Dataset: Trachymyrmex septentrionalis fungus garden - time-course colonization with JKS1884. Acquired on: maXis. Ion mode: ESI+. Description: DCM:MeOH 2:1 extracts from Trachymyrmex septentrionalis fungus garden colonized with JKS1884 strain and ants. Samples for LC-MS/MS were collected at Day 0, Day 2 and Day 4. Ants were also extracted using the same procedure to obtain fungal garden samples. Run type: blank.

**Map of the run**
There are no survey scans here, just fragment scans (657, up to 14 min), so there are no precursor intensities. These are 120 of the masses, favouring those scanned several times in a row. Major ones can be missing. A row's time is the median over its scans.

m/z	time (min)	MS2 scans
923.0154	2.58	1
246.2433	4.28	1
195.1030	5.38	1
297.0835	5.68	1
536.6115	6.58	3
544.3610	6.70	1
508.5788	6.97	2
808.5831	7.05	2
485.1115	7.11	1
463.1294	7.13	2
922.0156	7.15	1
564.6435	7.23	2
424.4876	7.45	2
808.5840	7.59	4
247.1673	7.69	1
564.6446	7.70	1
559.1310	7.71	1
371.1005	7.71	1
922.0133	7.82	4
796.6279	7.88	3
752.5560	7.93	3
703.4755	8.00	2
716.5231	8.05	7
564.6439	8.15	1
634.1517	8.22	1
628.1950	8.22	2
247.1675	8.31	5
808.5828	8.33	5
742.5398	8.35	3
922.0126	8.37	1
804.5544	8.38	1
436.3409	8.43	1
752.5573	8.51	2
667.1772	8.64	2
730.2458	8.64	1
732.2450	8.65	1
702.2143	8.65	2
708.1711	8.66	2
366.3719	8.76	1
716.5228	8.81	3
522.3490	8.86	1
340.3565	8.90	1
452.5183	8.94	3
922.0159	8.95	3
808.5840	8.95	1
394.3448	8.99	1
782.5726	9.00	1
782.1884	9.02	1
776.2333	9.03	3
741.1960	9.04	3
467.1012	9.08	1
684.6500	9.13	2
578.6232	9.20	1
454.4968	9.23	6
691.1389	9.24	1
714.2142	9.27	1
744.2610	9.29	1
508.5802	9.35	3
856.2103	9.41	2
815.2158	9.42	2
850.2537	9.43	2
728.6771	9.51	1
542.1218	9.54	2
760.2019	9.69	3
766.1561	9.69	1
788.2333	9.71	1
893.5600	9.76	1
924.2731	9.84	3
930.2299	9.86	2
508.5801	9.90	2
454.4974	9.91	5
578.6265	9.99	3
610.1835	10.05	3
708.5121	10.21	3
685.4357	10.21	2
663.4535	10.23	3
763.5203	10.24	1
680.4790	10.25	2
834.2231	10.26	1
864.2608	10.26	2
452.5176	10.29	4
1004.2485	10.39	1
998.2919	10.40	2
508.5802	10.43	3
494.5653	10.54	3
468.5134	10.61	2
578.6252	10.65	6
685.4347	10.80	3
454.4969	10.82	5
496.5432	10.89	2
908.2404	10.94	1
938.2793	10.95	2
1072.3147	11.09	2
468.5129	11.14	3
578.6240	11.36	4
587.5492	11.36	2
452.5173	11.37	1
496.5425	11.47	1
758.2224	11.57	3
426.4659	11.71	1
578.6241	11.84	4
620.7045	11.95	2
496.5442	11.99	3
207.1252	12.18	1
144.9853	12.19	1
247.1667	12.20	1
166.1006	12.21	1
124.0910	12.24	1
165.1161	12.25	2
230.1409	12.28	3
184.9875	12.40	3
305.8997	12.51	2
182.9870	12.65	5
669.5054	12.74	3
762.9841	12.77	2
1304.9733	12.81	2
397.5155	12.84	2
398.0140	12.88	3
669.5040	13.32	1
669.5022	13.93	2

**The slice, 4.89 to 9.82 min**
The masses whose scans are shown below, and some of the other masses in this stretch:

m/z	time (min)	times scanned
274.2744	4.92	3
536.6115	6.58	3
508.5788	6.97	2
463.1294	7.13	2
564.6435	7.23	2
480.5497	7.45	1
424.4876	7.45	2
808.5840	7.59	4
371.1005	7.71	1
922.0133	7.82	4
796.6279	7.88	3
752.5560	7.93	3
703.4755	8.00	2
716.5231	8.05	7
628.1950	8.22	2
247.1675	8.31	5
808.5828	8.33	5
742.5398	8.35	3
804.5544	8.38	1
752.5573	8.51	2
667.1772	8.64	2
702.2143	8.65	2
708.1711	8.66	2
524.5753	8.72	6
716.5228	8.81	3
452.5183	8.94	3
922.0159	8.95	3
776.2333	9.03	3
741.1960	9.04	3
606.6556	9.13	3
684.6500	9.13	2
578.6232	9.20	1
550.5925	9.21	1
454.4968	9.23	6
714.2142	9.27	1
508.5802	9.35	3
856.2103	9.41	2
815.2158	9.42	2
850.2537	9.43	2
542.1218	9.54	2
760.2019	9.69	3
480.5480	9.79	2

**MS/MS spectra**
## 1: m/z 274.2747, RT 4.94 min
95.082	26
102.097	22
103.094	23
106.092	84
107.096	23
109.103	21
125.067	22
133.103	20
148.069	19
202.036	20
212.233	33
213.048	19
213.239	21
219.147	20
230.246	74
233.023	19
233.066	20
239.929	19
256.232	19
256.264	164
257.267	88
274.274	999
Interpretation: Ion formula probably C16H36NO2+.

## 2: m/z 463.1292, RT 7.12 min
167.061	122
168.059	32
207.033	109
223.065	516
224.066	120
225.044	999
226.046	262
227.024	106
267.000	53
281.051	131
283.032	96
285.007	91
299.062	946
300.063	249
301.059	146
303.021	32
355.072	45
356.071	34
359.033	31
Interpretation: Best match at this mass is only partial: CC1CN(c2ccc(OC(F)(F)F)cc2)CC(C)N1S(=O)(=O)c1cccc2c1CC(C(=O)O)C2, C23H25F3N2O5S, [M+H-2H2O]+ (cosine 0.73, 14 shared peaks).

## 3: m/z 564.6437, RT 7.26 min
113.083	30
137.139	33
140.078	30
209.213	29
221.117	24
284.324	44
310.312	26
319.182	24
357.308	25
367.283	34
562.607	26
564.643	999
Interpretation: Ion formula probably C39H82N+. A better scan would help confirm this.

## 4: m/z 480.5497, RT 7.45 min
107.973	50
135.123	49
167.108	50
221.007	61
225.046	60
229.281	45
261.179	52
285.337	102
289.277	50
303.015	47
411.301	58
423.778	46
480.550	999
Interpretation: Ion formula probably C33H70N+. A better scan would help confirm this.

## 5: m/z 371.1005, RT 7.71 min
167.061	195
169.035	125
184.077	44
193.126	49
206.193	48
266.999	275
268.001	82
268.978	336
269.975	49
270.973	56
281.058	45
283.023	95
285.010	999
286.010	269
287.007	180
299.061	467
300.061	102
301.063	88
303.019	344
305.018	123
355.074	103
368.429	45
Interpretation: Reads as siloxane background ion. Estimated probability 0.95.

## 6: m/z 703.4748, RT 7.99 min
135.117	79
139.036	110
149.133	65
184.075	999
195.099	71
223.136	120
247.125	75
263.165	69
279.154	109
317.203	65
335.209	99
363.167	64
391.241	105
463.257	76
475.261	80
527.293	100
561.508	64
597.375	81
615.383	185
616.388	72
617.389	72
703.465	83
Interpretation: Fragments with one fitting formula: 149.133 C11H17+, 135.117 C10H15+.

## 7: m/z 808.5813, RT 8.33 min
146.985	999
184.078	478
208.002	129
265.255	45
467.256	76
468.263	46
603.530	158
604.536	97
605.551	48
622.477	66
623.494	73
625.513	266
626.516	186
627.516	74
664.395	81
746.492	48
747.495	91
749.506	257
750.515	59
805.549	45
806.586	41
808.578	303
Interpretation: Probably PC 38:5, C46H82NO8P, as [M+H]+. Estimated probability 0.76.
Peaks: 750.515 C42H73NO8P+ (C4H10 lost) | 605.551 C39H73O4+ | 604.536 C38H70NO4+ | 467.256 C25H40O6P+ | 265.255 C18H33O+ | 208.002 C5H7NO6P+ | 146.985 C4H4O4P+

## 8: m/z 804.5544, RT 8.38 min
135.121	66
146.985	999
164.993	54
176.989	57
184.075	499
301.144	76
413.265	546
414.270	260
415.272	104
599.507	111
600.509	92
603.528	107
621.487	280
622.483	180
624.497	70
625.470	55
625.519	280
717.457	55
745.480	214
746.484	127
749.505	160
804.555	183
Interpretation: C46H79NO8P+; most likely C46H78NO8P as [M+H]+. No structure assigned. Estimated probability 0.75. Class: Glycerophospholipids.
Peaks: 804.555 C46H79NO8P+ (precursor) | 749.505 C42H72NO8P+• | 746.484 C42H69NO8P+ (C4H10 lost) | 745.480 C43H70O8P+ (C3H9N lost) | 717.457 C41H66O8P+ (C5H13N lost) | 599.507 C39H67O4+ | 184.075 C5H15NO4P+ | 146.985 C4H4O4P+

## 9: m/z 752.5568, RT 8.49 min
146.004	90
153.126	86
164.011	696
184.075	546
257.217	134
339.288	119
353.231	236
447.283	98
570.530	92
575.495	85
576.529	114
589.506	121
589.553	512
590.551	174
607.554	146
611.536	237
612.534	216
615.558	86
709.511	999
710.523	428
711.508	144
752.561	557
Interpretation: Ion formula probably C41H80NNaO7P+. Estimated probability 0.88. Class: Glycerophospholipids. This ion alone may not settle the call.
Peaks: 752.561 C41H80NNaO7P+ (precursor) | 570.530 C38H68NO2+ | 339.288 C19H40NaO3+ | 153.126 C8H18NaO+

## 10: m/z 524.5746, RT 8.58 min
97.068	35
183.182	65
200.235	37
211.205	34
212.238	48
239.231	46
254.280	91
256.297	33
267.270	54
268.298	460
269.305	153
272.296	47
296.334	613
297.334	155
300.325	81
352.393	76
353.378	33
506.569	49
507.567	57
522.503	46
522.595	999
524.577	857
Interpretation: C35H74NO+; most likely C35H73NO as [M+H]+. No structure assigned.

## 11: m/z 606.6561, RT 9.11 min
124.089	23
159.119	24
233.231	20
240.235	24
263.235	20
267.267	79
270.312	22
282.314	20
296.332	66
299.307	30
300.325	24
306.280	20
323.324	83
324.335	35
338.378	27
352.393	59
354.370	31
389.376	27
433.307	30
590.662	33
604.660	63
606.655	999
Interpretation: No annotation.

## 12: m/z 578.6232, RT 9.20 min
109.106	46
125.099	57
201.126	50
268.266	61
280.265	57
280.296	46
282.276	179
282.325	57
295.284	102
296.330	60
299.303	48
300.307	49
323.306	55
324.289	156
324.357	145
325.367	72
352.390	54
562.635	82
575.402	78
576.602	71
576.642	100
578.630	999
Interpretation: Ion formula probably C39H80NO+. A better scan would help confirm this.

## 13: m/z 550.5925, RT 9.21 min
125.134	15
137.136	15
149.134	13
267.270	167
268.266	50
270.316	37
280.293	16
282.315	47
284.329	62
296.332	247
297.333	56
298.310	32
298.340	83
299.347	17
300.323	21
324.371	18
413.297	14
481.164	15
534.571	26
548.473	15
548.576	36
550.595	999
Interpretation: Ion formula probably C37H76NO+. Estimated probability 0.57.
Peaks: 550.595 C37H76NO+ (precursor) | 298.310 C19H40NO+ | 296.332 C20H42N+ | 270.316 C18H40N+ | 268.266 C17H34NO+ | 267.270 C18H35O+ | 149.134 C11H17+ | 125.134 C9H17+

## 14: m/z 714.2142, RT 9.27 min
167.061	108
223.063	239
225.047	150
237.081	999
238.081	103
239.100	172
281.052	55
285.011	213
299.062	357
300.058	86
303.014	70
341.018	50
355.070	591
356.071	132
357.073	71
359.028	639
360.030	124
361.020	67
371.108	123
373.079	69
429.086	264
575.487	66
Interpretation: Reads as siloxane background ion. Estimated probability 0.95.

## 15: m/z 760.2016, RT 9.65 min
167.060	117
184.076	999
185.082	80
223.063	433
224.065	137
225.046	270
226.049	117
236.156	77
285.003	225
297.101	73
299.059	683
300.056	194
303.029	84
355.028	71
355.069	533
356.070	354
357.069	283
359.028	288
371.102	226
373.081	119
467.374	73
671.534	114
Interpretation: Reads as siloxane background ion. A better scan would help confirm this. Estimated probability 0.93.

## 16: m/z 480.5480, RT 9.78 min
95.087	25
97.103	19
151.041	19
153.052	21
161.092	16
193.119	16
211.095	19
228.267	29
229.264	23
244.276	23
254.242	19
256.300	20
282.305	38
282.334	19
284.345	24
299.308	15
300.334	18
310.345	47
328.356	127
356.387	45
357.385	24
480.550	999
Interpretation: Ion formula probably C33H70N+. A better scan would help confirm this.

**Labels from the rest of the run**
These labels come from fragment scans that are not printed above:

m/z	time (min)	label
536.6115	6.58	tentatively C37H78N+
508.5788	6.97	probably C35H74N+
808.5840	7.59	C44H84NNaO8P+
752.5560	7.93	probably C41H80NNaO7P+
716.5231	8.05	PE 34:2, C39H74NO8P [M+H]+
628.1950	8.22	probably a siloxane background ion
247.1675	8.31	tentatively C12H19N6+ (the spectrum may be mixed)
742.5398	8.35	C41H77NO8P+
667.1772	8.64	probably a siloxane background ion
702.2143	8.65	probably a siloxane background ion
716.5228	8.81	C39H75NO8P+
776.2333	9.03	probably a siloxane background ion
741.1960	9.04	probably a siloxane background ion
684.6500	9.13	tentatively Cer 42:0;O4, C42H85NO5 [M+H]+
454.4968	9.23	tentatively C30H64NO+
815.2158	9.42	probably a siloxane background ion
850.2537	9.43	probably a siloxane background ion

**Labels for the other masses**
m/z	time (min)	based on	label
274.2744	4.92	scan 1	tentatively C16H36NO2+
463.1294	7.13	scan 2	unlabelled
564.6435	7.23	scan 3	tentatively C39H82N+
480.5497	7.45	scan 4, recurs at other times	tentatively C33H70N+ (perhaps background, or a peak's tail)
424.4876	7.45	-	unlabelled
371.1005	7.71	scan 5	probably a siloxane background ion
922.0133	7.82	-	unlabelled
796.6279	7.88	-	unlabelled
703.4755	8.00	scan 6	unlabelled
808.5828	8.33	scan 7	likely PC 38:5, C46H82NO8P [M+H]+
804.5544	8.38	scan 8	probably C46H78NO8P [M+H]+
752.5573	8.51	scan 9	tentatively C41H80NNaO7P+
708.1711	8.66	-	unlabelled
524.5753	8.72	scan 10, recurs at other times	probably C35H73NO [M+H]+ (perhaps background, or a peak's tail)
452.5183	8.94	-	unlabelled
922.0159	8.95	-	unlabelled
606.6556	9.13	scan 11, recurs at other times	unlabelled (perhaps background, or a peak's tail)
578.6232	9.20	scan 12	tentatively C39H80NO+
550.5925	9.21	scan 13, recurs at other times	tentatively C37H76NO+ (perhaps background, or a peak's tail)
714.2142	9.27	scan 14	probably a siloxane background ion
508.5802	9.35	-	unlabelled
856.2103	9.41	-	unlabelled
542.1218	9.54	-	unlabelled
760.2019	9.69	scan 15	probably a siloxane background ion
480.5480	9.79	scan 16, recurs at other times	tentatively C33H70N+ (perhaps background, or a peak's tail)